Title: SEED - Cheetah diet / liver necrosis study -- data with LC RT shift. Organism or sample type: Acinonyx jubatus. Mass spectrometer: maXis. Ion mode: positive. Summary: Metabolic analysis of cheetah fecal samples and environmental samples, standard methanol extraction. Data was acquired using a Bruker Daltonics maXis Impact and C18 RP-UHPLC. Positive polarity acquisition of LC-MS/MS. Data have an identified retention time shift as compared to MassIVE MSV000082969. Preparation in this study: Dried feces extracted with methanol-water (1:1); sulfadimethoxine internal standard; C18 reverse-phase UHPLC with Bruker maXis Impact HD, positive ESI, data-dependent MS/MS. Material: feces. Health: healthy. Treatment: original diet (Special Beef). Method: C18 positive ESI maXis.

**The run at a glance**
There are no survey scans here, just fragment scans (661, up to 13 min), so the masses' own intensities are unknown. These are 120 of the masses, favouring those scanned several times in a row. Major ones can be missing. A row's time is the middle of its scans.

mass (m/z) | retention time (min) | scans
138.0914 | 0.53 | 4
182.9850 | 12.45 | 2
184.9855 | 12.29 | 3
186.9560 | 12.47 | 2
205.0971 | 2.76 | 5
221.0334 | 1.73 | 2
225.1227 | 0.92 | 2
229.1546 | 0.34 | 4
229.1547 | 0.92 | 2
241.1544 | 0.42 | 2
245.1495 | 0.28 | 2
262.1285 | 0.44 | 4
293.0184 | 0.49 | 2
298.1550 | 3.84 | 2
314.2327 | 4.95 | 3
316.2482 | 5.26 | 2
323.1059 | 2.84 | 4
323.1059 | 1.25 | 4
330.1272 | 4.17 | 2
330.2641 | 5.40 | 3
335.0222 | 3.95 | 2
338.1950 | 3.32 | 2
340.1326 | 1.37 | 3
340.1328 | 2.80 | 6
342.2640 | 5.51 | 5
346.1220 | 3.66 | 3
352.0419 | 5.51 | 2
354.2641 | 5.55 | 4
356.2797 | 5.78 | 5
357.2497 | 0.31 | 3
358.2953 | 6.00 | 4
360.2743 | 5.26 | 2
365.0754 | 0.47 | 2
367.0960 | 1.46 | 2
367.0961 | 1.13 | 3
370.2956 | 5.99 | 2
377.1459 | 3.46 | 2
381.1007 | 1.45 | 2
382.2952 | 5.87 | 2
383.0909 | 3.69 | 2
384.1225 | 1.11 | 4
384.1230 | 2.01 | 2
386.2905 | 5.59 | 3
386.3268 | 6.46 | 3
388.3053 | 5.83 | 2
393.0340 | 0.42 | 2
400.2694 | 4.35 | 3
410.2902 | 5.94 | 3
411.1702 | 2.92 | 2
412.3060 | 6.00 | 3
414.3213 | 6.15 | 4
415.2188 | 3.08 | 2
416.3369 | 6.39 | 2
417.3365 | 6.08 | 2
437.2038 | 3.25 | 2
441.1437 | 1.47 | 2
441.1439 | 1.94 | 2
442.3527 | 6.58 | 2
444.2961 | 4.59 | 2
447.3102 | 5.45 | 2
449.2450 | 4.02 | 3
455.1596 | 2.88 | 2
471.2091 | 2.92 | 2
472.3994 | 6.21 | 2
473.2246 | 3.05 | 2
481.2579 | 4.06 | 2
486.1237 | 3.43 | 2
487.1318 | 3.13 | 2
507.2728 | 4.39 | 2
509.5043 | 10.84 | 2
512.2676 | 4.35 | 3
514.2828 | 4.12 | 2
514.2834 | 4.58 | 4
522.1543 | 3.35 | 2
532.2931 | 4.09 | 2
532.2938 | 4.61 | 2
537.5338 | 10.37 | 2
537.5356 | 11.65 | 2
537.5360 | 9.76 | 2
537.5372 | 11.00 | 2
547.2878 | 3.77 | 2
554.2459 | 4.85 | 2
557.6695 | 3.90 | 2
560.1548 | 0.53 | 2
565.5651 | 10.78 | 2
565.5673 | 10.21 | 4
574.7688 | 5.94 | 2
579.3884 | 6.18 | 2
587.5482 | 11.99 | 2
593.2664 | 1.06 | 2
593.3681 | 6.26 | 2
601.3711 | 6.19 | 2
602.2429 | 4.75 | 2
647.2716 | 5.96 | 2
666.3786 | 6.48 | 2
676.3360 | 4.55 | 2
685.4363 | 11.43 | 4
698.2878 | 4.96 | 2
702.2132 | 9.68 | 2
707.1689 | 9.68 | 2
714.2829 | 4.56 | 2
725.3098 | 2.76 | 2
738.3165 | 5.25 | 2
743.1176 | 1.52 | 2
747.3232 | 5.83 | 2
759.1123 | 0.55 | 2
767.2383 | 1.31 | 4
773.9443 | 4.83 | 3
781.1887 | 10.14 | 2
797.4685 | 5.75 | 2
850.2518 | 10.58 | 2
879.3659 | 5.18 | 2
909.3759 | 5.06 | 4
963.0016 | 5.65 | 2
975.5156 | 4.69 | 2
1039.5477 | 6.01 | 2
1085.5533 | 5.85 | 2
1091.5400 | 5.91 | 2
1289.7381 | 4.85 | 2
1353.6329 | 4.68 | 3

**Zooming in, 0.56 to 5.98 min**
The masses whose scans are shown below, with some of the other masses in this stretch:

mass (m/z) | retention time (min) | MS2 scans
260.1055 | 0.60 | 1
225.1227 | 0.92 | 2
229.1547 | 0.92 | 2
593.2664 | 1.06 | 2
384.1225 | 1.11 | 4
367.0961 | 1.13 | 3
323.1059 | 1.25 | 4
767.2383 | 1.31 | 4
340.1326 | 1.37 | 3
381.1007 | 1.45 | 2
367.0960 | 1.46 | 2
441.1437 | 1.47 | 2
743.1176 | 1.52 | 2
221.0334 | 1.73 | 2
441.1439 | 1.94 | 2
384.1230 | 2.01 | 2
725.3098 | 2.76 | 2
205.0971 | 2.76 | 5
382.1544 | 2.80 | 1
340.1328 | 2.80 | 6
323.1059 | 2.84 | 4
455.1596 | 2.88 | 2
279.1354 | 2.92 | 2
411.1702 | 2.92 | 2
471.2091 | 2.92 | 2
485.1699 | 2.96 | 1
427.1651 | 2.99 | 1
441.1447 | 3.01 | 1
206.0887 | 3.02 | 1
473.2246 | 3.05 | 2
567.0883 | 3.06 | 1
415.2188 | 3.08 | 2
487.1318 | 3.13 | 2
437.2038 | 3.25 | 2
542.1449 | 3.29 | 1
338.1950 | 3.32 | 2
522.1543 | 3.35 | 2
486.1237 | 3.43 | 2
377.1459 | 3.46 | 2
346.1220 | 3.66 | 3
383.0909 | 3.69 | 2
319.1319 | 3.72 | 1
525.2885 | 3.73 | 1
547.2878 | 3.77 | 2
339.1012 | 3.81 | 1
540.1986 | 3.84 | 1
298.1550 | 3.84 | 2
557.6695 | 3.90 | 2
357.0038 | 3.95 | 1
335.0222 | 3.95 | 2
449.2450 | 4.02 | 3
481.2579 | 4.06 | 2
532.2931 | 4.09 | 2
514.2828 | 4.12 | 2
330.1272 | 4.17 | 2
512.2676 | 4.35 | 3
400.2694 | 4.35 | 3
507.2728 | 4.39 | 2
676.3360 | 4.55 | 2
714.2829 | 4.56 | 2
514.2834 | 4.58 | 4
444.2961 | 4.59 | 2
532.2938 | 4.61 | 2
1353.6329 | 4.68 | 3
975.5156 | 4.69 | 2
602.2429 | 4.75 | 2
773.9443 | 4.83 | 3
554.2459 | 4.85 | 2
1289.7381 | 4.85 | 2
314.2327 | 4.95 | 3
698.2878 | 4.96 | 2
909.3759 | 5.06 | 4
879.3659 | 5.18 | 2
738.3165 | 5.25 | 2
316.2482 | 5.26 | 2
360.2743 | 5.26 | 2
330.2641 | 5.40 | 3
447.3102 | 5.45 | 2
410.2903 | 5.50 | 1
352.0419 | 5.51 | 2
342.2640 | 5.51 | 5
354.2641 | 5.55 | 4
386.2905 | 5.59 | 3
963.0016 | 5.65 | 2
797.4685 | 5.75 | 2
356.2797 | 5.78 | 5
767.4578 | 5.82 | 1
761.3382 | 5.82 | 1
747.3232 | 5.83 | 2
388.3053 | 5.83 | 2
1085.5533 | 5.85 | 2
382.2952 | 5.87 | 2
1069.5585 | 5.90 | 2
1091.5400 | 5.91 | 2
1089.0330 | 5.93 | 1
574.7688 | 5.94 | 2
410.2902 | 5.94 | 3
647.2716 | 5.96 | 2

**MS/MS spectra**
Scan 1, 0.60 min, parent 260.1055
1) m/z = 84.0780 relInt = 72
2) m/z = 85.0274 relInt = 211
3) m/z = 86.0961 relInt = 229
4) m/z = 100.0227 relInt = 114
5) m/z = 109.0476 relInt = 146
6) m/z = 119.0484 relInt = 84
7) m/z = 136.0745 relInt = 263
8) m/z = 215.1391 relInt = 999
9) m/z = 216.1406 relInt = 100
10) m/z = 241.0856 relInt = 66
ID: By mass alone: 86.0961 C5H12N+. Often a marker: 86.0961 (leucine or isoleucine immonium); isomers are possible. No formula scored well. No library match.

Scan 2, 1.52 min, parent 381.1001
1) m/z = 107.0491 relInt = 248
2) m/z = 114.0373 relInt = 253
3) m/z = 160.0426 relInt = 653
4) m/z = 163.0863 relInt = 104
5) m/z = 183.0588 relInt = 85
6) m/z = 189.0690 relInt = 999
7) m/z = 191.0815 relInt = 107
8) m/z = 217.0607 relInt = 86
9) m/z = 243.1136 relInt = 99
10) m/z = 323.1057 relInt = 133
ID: By mass alone: 107.0491 C7H7O+. No formula scored well. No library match.

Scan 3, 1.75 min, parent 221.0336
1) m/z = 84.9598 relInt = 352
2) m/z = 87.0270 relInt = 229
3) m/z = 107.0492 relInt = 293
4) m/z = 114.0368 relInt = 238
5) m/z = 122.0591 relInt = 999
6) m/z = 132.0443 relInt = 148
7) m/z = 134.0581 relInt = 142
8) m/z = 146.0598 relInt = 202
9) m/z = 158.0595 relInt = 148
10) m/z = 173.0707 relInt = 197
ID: No formula scored well. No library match.

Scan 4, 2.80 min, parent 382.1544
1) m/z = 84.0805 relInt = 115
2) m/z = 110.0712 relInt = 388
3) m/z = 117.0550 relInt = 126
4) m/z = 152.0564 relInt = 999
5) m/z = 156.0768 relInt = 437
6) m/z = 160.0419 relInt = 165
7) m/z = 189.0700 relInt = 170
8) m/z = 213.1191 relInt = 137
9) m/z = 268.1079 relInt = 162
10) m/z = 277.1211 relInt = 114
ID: By mass alone: 156.0768 C6H10N3O2+, 117.0550 C5H9O3+, 110.0712 C5H8N3+, 84.0805 C5H10N+. Often a marker: 110.0712 (histidine immonium); isomers are possible. Formula candidates: C16H24N5O4S+, score 0.11. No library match.

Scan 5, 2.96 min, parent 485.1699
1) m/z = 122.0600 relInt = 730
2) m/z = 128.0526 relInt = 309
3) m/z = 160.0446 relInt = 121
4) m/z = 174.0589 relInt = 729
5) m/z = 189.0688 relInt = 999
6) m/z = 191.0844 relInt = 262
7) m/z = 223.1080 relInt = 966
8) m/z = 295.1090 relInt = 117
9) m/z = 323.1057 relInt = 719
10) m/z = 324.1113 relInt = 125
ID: By mass alone: 122.0600 C7H8NO+. Formula candidates: C20H29N4O8S+, score 0.14. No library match.

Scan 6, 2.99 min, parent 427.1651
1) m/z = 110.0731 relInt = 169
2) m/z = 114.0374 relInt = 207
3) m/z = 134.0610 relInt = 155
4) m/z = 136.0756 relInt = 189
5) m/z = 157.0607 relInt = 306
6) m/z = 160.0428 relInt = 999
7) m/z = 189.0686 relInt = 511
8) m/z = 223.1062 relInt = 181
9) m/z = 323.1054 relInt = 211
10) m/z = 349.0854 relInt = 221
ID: By mass alone: 157.0607 C6H9N2O3+, 136.0756 C8H10NO+. Often a marker: 136.0756 (tyrosine immonium); isomers are possible. No formula scored well. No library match.

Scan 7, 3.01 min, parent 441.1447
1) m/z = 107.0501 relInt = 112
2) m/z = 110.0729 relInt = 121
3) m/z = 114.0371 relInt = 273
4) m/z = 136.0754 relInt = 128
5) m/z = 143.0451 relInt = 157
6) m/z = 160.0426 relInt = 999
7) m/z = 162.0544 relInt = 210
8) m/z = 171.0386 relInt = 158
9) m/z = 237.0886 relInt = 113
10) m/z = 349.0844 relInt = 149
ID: By mass alone: 143.0451 C5H7N2O3+, 136.0754 C8H10NO+. No formula scored well. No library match.

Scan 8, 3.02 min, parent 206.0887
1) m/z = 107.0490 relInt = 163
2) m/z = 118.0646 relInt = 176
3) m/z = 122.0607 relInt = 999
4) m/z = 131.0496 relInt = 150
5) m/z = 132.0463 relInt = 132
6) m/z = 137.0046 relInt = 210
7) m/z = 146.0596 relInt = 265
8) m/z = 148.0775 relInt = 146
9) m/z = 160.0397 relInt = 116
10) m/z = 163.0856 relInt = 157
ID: By mass alone: 107.0490 C7H7O+. No formula scored well. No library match.

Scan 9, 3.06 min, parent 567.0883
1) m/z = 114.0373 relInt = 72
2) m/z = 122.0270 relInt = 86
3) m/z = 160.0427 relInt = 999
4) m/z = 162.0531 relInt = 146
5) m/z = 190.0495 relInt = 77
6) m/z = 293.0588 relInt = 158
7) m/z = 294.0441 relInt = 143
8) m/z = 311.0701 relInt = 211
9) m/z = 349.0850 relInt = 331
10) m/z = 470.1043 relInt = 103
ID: Formula candidates: C27H23N2O8S2+, score 0.14. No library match.

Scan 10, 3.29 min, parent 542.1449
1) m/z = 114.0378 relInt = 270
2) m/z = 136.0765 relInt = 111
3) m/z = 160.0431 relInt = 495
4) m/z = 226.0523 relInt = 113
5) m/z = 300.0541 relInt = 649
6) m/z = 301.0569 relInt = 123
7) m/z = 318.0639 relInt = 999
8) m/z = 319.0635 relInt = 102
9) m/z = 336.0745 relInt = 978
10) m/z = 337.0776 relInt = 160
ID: No formula scored well. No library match.

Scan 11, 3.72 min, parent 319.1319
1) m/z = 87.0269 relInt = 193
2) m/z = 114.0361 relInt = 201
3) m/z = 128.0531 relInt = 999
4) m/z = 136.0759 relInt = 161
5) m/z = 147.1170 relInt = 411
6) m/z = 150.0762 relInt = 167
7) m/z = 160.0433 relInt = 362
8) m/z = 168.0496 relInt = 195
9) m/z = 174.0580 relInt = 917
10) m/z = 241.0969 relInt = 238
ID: By mass alone: 150.0762 C5H12NO4+, 147.1170 C11H15+, 136.0759 C8H10NO+. Often a marker: 136.0759 (tyrosine immonium); isomers are possible. Formula candidates: C13H23N2O5S+, score 0.12. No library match.

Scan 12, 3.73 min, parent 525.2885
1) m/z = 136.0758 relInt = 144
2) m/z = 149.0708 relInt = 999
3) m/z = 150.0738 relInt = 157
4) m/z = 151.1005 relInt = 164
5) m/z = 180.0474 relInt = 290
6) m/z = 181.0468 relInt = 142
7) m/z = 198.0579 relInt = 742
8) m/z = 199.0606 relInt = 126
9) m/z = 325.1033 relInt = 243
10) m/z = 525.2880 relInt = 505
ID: Tentative composition C22H46NaO12+. This ion alone may not settle the call.

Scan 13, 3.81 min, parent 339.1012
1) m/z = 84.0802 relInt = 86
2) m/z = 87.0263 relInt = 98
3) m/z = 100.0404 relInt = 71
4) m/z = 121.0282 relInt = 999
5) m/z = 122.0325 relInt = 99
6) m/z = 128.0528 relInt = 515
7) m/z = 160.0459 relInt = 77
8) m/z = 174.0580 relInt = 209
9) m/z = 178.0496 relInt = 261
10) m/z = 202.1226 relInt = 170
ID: C15H19N2O5S+; most likely C15H18N2O5S as [M+H]+. No structure assigned. (p = 0.84). Likely class: Carboxylic acids and derivatives. This scan alone may not settle the call.
Peaks:
- 202.1226 C13H16NO+
- 178.0496 C9H8NO3+
- 174.0580 C7H12NO2S+
- 128.0528 C6H10NS+
- 121.0282 C7H5O2+
- 87.0263 C4H7S+
- 84.0802 C5H10N+
Ranked candidates for C15H18N2O5S [M+H]+:
- CC1(C)SC(CNC(=O)C(=O)c2ccc(O)cc2)NC1C(=O)O (in silico), p=10%
- CC1(C)SC(C(C=O)NC(=O)c2ccccc2O)NC1C(=O)O (in silico), p=4%
- other, p=86%

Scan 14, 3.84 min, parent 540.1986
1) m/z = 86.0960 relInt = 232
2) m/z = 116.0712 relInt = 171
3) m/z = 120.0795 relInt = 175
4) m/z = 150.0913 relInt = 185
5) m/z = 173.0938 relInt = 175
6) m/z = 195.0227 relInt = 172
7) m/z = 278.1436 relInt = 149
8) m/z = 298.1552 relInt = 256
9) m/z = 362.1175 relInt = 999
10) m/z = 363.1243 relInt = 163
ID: By mass alone: 150.0913 C9H12NO+, 86.0960 C5H12N+. Often a marker: 86.0960 (leucine or isoleucine immonium); isomers are possible. No formula scored well. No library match.

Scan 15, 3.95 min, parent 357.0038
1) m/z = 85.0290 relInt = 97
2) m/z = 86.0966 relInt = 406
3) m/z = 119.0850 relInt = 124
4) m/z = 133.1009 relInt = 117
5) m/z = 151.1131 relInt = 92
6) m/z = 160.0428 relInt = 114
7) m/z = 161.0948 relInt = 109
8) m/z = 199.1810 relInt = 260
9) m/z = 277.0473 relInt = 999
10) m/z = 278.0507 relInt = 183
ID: Precursor loses SO3 to 277.0473. By mass alone: 133.1009 C10H13+, 119.0850 C9H11+, 86.0966 C5H12N+, 85.0290 C4H5O2+. Often a marker: 86.0966 (leucine or isoleucine immonium); isomers are possible. No formula scored well. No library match.

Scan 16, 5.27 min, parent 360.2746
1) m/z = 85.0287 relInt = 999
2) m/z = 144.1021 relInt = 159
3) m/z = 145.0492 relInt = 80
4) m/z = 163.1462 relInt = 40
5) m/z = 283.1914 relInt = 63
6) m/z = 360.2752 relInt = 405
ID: CAR 12:0;O, C19H37NO5, [M+H]+; acylcarnitine by its class-specific fragments. The places of the oxygens and of any double bond are not determined.
Peaks:
- 360.2752 C19H38NO5+ (precursor)
- 283.1914 C16H27O4+
- 145.0492 C6H9O4+
- 144.1021 C7H14NO2+
- 85.0287 C4H5O2+

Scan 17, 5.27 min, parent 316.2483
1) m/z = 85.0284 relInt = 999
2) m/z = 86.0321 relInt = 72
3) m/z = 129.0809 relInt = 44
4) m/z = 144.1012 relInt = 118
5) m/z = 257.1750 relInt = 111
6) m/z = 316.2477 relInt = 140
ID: [M+H]+ of CAR 10:0, C17H33NO4 (rule-based lipid annotation).
Peaks:
- 316.2477 C17H34NO4+ (precursor)
- 257.1750 C14H25O4+ loss of C3H9N
- 144.1012 C7H14NO2+
- 85.0284 C4H5O2+

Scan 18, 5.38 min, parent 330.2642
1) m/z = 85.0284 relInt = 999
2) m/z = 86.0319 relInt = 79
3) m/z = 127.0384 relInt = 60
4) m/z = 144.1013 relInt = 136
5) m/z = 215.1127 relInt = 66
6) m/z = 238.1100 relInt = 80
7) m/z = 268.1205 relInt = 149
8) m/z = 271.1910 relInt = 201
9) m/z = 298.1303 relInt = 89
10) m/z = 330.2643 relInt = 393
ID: CAR 11:0, C18H35NO4, [M+H]+; acylcarnitine by its class-specific fragments.
Peaks:
- 330.2643 C18H36NO4+ (precursor)
- 271.1910 C15H27O4+ loss of C3H9N
- 144.1013 C7H14NO2+
- 127.0384 C6H7O3+
- 85.0284 C4H5O2+

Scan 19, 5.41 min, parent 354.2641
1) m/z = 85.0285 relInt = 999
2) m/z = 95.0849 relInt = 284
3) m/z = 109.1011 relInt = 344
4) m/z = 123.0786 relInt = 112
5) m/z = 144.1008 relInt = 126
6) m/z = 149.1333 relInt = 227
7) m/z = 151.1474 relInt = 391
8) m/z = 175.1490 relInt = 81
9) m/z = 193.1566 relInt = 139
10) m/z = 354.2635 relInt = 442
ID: acylcarnitine; CAR 13:2; C20H35NO4; [M+H]+. Double-bond position and branching are not determined.
Peaks:
- 354.2635 C20H36NO4+ (precursor)
- 175.1490 C13H19+
- 151.1474 C11H19+
- 149.1333 C11H17+
- 109.1011 C8H13+
- 95.0849 C7H11+
- 85.0285 C4H5O2+

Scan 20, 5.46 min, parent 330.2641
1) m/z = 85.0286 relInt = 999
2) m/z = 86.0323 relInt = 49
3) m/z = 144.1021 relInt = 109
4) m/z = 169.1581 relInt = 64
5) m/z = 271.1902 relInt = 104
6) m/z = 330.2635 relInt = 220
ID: CAR 11:0, C18H35NO4, [M+H]+; acylcarnitine by its class-specific fragments.
Peaks:
- 330.2635 C18H36NO4+ (precursor)
- 271.1902 C15H27O4+ loss of C3H9N
- 169.1581 C11H21O+
- 144.1021 C7H14NO2+
- 85.0286 C4H5O2+

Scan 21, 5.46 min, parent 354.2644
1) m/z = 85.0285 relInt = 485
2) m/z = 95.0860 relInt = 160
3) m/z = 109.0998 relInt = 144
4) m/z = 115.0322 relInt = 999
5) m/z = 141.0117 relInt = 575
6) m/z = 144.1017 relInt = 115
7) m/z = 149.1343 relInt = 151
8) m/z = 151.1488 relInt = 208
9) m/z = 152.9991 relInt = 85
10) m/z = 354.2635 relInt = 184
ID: acylcarnitine; CAR 13:2; C20H35NO4; [M+H]+.
Peaks:
- 354.2635 C20H36NO4+ (precursor)
- 151.1488 C11H19+
- 144.1017 C7H14NO2+
- 95.0860 C7H11+
- 85.0285 C4H5O2+

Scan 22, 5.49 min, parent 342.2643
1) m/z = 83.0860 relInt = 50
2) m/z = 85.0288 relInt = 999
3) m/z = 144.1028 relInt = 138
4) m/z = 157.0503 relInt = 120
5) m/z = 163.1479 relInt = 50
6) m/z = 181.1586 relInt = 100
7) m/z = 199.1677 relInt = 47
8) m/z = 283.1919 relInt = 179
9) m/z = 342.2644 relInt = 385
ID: Lipid: CAR 12:1 (C19H35NO4, [M+H]+).
Peaks:
- 342.2644 C19H36NO4+ (precursor)
- 181.1586 C12H21O+
- 163.1479 C12H19+
- 157.0503 C7H9O4+
- 144.1028 C7H14NO2+
- 85.0288 C4H5O2+
- 83.0860 C6H11+

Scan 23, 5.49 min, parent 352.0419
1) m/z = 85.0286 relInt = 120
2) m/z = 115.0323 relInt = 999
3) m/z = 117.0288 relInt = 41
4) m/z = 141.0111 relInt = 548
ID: [M+H]+, C14H13N3O4S2, Cc1cnc(NC(=O)C2=C(O)c3ccccc3S(=O)(=O)N2C)s1, Meloxicam [level 2] The spectrum does not separate it from Cc1cnc(NC(=O)C2C(=O)c3ccccc3S(=O)(=O)N2C)s1. Class: Organoheterocyclic compounds > Benzothiazines.
Peaks:
- 141.0111 C5H5N2OS+
- 117.0288 C3H5N2O3+
- 115.0323 C4H7N2S+

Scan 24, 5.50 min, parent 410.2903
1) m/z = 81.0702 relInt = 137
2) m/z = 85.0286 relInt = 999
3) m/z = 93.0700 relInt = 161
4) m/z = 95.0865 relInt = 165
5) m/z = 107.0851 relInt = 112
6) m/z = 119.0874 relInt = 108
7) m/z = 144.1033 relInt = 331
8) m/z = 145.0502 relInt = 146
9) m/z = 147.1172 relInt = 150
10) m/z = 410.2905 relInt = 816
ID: Lipid: CAR 16:3;O (C23H39NO5, [M+H]+).
Peaks:
- 410.2905 C23H40NO5+ (precursor)
- 147.1172 C11H15+
- 145.0502 C6H9O4+
- 107.0851 C8H11+
- 95.0865 C7H11+
- 93.0700 C7H9+
- 85.0286 C4H5O2+
- 81.0702 C6H9+

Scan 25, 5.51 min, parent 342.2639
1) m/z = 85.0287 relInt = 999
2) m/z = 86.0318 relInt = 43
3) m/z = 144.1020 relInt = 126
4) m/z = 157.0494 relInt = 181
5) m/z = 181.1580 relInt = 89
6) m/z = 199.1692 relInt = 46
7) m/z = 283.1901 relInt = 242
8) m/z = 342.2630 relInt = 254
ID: Level 3: CAR 12:1 | C19H35NO4 | [M+H]+.
Peaks:
- 342.2630 C19H36NO4+ (precursor)
- 283.1901 C16H27O4+ loss of C3H9N
- 199.1692 C12H23O2+
- 181.1580 C12H21O+
- 157.0494 C7H9O4+
- 144.1020 C7H14NO2+
- 85.0287 C4H5O2+

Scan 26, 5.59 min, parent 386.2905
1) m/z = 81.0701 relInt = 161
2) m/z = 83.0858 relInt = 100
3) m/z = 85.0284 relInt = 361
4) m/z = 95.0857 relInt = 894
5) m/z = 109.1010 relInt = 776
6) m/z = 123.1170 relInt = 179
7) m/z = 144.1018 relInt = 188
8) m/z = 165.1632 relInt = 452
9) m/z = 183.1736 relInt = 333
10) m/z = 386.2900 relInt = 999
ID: CAR 14:1;O, C21H39NO5, [M+H]+; acylcarnitine by its class-specific fragments.
Peaks:
- 386.2900 C21H40NO5+ (precursor)
- 183.1736 C12H23O+
- 165.1632 C12H21+
- 144.1018 C7H14NO2+
- 123.1170 C9H15+
- 109.1010 C8H13+
- 95.0857 C7H11+
- 85.0284 C4H5O2+
- 83.0858 C6H11+
- 81.0701 C6H9+

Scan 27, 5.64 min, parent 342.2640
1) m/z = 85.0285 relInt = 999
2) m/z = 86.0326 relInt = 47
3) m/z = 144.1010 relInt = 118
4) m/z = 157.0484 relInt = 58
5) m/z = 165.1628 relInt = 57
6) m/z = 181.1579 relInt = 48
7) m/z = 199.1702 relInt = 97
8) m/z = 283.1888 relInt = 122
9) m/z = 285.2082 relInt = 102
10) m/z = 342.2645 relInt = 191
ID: CAR 12:1, C19H35NO4, [M+H]+; acylcarnitine by its class-specific fragments.
Peaks:
- 342.2645 C19H36NO4+ (precursor)
- 199.1702 C12H23O2+
- 181.1579 C12H21O+
- 144.1010 C7H14NO2+
- 85.0285 C4H5O2+

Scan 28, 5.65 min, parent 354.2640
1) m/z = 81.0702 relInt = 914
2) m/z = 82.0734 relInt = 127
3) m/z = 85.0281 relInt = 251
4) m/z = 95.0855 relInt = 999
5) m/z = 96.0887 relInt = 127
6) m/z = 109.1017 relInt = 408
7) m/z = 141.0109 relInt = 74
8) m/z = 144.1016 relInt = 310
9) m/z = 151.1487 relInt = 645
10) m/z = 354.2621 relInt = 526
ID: The ion is C20H36NO4+. (p = 0.99). Likely class: Fatty Acyls.
Peaks:
- 354.2621 C20H36NO4+ (precursor)
- 151.1487 C11H19+
- 144.1016 C7H14NO2+
- 109.1017 C8H13+
- 95.0855 C7H11+
- 85.0281 C4H5O2+
- 81.0702 C6H9+

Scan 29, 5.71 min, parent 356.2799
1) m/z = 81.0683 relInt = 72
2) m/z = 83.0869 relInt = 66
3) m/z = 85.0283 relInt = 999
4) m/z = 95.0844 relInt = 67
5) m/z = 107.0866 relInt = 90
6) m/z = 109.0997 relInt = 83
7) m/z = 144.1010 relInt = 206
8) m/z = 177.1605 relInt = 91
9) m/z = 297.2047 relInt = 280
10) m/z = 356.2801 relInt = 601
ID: Lipid: CAR 13:1 (C20H37NO4, [M+H]+). The chain is known only by its carbons and double bonds.
Peaks:
- 356.2801 C20H38NO4+ (precursor)
- 144.1010 C7H14NO2+
- 85.0283 C4H5O2+

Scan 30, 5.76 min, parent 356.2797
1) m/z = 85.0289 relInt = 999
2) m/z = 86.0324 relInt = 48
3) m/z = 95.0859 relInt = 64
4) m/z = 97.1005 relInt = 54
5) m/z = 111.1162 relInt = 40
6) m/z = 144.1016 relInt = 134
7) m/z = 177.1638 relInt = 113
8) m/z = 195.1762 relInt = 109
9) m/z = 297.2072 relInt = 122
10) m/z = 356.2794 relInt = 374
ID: Level 3: CAR 13:1 | C20H37NO4 | [M+H]+.
Peaks:
- 356.2794 C20H38NO4+ (precursor)
- 297.2072 C17H29O4+ loss of C3H9N
- 177.1638 C13H21+
- 144.1016 C7H14NO2+
- 111.1162 C8H15+
- 97.1005 C7H13+
- 95.0859 C7H11+
- 85.0289 C4H5O2+

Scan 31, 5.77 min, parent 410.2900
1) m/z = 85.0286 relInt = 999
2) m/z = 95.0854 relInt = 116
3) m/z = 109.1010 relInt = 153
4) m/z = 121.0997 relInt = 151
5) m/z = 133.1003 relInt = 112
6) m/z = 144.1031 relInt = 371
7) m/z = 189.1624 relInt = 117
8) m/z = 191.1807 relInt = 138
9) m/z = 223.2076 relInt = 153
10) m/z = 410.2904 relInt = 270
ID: Level 3: CAR 16:3;O | C23H39NO5 | [M+H]+.
Peaks:
- 410.2904 C23H40NO5+ (precursor)
- 133.1003 C10H13+
- 109.1010 C8H13+
- 95.0854 C7H11+
- 85.0286 C4H5O2+

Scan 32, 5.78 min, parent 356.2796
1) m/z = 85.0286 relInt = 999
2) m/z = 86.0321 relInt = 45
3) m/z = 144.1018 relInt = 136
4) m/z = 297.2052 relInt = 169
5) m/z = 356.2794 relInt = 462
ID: Fragments are those of a acylcarnitine. Mass fits CAR 13:1, C20H37NO4, as [M+H]+.
Peaks:
- 356.2794 C20H38NO4+ (precursor)
- 297.2052 C17H29O4+ loss of C3H9N
- 144.1018 C7H14NO2+
- 85.0286 C4H5O2+

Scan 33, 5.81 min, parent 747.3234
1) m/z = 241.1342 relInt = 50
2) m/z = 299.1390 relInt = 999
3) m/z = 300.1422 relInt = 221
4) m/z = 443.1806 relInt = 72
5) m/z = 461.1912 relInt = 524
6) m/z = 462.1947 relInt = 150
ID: [M+H]+ of C39H46N4O11; a weak lead is C=CC1=C(C)C(=Cc2[nH]c(Cc3[nH]c(C=C4NC(=O)C(C)=C4C=C)c(C)c3CCC(=O)OCC3OC(O)C(O)C(O)C3O)c(CCC(=O)O)c2C)NC1=O or something close to it. (p = 0.52).
Peaks:
- 461.1912 C23H29N2O8+
- 443.1806 C23H27N2O7+
- 299.1390 C17H19N2O3+
- 241.1342 C15H17N2O+
Ranked candidates for C39H46N4O11 [M+H]+:
- C=CC1=C(C)C(=Cc2[nH]c(Cc3[nH]c(C=C4NC(=O)C(C)=C4C=C)c(C)c3CCC(=O)OCC3OC(O)C(O)C(O)C3O)c(CCC(=O)O)c2C)NC1=O, p=8%
- C=CC1=C(C)C(=Cc2[nH]c(Cc3[nH]c(C=C4NC(=O)C(C)=C4C=C)c(C)c3CCC(=O)O)c(CCC(=O)OC3OC(CO)C(O)C(O)C3O)c2C)NC1=O, p=8%
- C=CC1=C(C)C(=Cc2[nH]c(Cc3[nH]c(C=C4NC(=O)C(C)=C4C=C)c(C)c3CCC(=O)O)c(CCC(=O)OC3C(O)OC(CO)C(O)C3O)c2C)NC1=O (in silico), p=3%
- other, p=81%

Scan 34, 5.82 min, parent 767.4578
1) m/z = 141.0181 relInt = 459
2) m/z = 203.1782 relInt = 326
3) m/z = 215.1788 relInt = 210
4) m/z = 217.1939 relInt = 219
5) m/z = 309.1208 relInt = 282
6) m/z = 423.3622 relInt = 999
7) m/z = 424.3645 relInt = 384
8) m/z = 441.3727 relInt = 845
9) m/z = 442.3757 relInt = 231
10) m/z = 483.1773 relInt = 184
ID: [M+H]+ of C41H66O13; probably Soyasaponin IV, CC1(C)CC(O)C2(C)CCC3(C)C(=CCC4C5(C)CCC(OC6OC(C(=O)O)C(O)C(O)C6OC6OCC(O)C(O)C6O)C(C)(CO)C5CCC43C)C2C1 or a near isomer. (p = 0.82).
Peaks:
- 441.3727 C30H49O2+
- 423.3622 C30H47O+
- 215.1788 C16H23+
- 141.0181 C6H5O4+
Ranked candidates for C41H66O13 [M+H]+:
- Soyasaponin IV, CC1(C)CC(O)C2(C)CCC3(C)C(=CCC4C5(C)CCC(OC6OC(C(=O)O)C(O)C(O)C6OC6OCC(O)C(O)C6O)C(C)(CO)C5CCC43C)C2C1, p=30%
- CC1(C)CC(O)C2(C)CCC3(C)C(=CCC4C5(C)CCC(OC6OC(C(=O)O)C(O)C(O)C6OC6OC(CO)C(O)C6O)C(C)(CO)C5CCC43C)C2C1, p=5%
- other, p=65%

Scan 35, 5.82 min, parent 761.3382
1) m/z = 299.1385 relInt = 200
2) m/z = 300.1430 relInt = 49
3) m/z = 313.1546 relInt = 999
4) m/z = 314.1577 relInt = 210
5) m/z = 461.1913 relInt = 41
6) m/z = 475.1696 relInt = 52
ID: C40H49N4O11+; most likely C40H48N4O11 as [M+H]+. No structure assigned. (p = 0.77). Likely class: Tetrapyrroles and derivatives.
Peaks:
- 475.1696 C23H27N2O9+
- 461.1913 C23H29N2O8+
- 313.1546 C18H21N2O3+
- 299.1385 C17H19N2O3+

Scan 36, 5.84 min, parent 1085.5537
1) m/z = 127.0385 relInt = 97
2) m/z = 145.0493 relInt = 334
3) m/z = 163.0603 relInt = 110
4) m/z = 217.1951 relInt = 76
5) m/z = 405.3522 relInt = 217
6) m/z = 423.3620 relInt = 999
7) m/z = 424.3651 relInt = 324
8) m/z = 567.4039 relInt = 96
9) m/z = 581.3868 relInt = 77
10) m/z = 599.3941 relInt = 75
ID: [M+H]+ of C54H84O22; probably CC1=C(O)C(=O)CC(OC2CC(C)(C)CC3C4=CCC5C6(C)CCC(OC7OC(C(=O)O)C(O)C(O)C7OC7OC(CO)C(O)C(O)C7OC7OC(CO)C(O)C(O)C7O)C(C)(CO)C6CCC5(C)C4(C)CCC23C)O1 or a near isomer. (p = 0.70). Likely class: Prenol lipids.
Peaks:
- 599.3941 C36H55O7+
- 423.3620 C30H47O+
- 405.3522 C30H45+
- 217.1951 C16H25+
- 163.0603 C6H11O5+
- 145.0493 C6H9O4+
- 127.0385 C6H7O3+

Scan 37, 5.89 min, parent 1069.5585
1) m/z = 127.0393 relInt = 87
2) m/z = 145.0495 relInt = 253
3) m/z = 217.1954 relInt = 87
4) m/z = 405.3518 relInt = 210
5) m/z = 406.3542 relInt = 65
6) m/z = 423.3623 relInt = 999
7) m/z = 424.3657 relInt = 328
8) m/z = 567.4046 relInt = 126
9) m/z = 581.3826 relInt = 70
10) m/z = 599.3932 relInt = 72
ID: [M+H]+ of C54H84O21; probably Soyasaponin bg, CC1=C(O)C(=O)CC(OC2CC(C)(C)CC3C4=CCC5C6(C)CCC(OC7OC(C(=O)O)C(O)C(O)C7OC7OC(CO)C(O)C(O)C7OC7OC(C)C(O)C(O)C7O)C(C)(CO)C6CCC5(C)C4(C)CCC23C)O1 or a near isomer. (p = 0.72).
Peaks:
- 599.3932 C36H55O7+
- 423.3623 C30H47O+
- 405.3518 C30H45+
- 217.1954 C16H25+
- 145.0495 C6H9O4+
- 127.0393 C6H7O3+

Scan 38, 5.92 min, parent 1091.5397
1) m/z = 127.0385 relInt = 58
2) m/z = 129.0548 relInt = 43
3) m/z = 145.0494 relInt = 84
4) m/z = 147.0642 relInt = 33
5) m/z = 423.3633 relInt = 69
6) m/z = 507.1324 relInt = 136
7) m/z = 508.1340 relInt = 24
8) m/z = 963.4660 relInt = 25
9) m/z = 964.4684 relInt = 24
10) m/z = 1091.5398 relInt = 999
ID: Elutes with scan 37, and together they fit one molecule, C54H84O21, as [M+H]+ there and [M+Na]+ here. [M+Na]+ of C54H84O21; probably Soyasaponin bg, CC1=C(O)C(=O)CC(OC2CC(C)(C)CC3C4=CCC5C6(C)CCC(OC7OC(C(=O)O)C(O)C(O)C7OC7OC(CO)C(O)C(O)C7OC7OC(C)C(O)C(O)C7O)C(C)(CO)C6CCC5(C)C4(C)CCC23C)O1 or a near isomer. (p = 0.79). Likely class: Prenol lipids.
Peaks:
- 1091.5398 C54H84NaO21+ (precursor)
- 964.4684 C49H72O19+•
- 507.1324 C18H28NaO15+
- 423.3633 C30H47O+
- 147.0642 C6H11O4+
- 145.0494 C6H9O4+
- 129.0548 C6H9O3+
- 127.0385 C6H7O3+

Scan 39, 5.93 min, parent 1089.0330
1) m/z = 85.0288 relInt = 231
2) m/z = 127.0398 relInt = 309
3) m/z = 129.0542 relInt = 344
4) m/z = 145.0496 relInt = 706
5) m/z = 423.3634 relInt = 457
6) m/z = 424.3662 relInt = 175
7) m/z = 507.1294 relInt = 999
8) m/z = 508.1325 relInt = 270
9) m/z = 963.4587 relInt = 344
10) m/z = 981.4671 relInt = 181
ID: By mass alone: 145.0496 C6H9O4+, 129.0542 C6H9O3+, 85.0288 C4H5O2+. No formula scored well. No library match.

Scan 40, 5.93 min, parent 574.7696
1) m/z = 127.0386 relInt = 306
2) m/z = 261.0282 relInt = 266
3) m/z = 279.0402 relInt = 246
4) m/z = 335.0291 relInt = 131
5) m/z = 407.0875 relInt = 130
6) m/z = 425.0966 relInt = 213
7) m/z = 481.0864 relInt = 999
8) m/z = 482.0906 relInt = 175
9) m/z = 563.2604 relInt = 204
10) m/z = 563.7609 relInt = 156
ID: By mass alone: 127.0386 C6H7O3+. No formula scored well. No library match.

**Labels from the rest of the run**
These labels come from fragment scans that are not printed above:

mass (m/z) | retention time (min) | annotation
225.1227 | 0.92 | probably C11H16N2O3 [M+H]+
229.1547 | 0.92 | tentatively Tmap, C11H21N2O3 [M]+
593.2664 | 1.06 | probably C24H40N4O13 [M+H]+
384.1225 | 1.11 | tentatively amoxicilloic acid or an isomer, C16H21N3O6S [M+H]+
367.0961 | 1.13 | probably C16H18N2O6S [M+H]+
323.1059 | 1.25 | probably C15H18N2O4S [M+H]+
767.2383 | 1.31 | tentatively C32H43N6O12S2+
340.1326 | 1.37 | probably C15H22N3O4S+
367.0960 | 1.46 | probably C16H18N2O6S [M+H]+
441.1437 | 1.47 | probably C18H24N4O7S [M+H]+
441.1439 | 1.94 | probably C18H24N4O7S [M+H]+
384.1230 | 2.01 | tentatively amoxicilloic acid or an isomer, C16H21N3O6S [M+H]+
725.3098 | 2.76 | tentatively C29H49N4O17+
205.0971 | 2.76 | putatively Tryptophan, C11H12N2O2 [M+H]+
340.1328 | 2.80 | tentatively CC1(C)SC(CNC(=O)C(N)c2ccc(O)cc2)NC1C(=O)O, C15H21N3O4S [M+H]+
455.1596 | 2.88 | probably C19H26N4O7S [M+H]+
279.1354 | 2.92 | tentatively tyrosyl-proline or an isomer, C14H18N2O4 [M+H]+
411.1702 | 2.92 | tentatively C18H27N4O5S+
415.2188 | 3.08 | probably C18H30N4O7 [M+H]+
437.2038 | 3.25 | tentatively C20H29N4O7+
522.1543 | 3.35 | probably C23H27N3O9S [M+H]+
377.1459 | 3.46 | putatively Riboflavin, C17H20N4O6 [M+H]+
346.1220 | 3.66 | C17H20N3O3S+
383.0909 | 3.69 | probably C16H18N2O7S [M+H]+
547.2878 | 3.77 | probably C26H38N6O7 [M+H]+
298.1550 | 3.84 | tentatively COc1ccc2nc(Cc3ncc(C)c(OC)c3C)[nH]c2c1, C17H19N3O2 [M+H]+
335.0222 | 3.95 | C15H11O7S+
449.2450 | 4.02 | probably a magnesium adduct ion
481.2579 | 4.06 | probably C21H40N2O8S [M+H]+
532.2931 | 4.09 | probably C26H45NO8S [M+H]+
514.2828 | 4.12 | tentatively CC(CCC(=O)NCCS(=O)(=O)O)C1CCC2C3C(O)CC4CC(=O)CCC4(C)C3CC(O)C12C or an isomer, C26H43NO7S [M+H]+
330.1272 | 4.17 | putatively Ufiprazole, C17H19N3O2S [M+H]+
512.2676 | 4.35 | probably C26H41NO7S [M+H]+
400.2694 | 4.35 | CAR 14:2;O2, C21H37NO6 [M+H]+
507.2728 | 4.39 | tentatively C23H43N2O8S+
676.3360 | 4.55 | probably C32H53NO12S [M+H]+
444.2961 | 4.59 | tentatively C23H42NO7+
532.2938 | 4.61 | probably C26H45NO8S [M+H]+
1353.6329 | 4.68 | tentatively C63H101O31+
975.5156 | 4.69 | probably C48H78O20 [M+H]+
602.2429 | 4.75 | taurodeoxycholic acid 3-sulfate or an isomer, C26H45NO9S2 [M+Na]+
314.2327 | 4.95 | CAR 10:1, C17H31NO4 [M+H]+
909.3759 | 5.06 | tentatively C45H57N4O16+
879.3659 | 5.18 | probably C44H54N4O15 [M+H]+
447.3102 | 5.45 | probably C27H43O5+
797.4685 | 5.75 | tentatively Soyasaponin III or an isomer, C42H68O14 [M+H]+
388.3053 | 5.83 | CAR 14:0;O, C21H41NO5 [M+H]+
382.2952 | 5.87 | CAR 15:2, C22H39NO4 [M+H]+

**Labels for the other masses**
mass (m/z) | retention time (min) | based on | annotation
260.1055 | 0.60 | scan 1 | unlabelled
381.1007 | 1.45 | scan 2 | unlabelled
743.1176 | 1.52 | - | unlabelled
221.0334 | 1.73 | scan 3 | unlabelled
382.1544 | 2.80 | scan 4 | unlabelled
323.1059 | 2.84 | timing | probably [M+H-NH3]+ of the molecule that gives 340.1328 (tentatively CC1(C)SC(CNC(=O)C(N)c2ccc(O)cc2)NC1C(=O)O)
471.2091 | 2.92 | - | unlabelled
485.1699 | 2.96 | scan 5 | unlabelled
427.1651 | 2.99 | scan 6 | unlabelled
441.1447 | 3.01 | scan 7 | unlabelled
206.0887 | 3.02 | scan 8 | unlabelled
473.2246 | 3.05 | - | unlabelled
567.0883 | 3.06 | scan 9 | unlabelled
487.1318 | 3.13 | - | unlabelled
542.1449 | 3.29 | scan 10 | unlabelled
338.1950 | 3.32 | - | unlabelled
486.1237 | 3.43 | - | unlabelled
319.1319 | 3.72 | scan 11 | unlabelled
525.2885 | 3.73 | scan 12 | tentatively C22H46NaO12+
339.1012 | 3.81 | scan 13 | probably C15H18N2O5S [M+H]+
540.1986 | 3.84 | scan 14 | unlabelled
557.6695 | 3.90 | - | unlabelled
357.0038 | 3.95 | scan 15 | unlabelled
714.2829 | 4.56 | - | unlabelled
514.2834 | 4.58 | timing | probably [M+H-H2O]+ of the molecule that gives 532.2938 (C26H45NO8S)
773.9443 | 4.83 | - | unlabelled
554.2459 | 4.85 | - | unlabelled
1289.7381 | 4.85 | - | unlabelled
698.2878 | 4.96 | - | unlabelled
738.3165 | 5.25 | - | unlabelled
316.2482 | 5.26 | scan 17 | CAR 10:0, C17H33NO4 [M+H]+
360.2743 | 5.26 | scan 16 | CAR 12:0;O, C19H37NO5 [M+H]+
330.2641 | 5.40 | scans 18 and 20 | CAR 11:0, C18H35NO4 [M+H]+
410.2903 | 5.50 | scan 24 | CAR 16:3;O, C23H39NO5 [M+H]+
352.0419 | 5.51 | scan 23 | putatively Meloxicam or an isomer, C14H13N3O4S2 [M+H]+
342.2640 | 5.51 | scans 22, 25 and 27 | CAR 12:1, C19H35NO4 [M+H]+
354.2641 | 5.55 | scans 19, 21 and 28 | CAR 13:2, C20H35NO4 [M+H]+
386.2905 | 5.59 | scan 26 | CAR 14:1;O, C21H39NO5 [M+H]+
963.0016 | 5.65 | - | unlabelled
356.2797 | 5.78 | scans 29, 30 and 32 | CAR 13:1, C20H37NO4 [M+H]+
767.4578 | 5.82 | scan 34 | likely Soyasaponin IV or an isomer, C41H66O13 [M+H]+
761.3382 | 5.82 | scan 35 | probably C40H48N4O11 [M+H]+
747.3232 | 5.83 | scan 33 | tentatively C=CC1=C(C)C(=Cc2[nH]c(Cc3[nH]c(C=C4NC(=O)C(C)=C4C=C)c(C)c3CCC(=O)OCC3OC(O)C(O)C(O)C3O)c(CCC(=O)O)c2C)NC1=O or an isomer, C39H46N4O11 [M+H]+
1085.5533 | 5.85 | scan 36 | likely CC1=C(O)C(=O)CC(OC2CC(C)(C)CC3C4=CCC5C6(C)CCC(OC7OC(C(=O)O)C(O)C(O)C7OC7OC(CO)C(O)C(O)C7OC7OC(CO)C(O)C(O)C7O)C(C)(CO)C6CCC5(C)C4(C)CCC23C)O1 or an isomer, C54H84O22 [M+H]+
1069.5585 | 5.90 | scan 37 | likely Soyasaponin bg or an isomer, C54H84O21 [M+H]+
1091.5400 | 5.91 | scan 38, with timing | probably [M+Na]+ of the molecule that gives 1069.5585 (likely Soyasaponin bg or an isomer)
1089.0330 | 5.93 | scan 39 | unlabelled
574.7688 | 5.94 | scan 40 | unlabelled
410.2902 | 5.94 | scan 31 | CAR 16:3;O, C23H39NO5 [M+H]+
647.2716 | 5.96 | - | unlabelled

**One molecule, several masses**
- At 2.80 min, 2 masses probably come from one molecule, tentatively CC1(C)SC(CNC(=O)C(N)c2ccc(O)cc2)NC1C(=O)O (C15H21N3O4S): 340.1328 [M+H]+ and 323.1059 [M+H-NH3]+.
- At 4.61 min, 2 masses probably come from one molecule, C26H45NO8S: 532.2938 [M+H]+ and 514.2834 [M+H-H2O]+.
- At 5.90 min, 2 masses probably come from one molecule, likely Soyasaponin bg or an isomer (C54H84O21): 1069.5585 [M+H]+ and 1091.5400 [M+Na]+.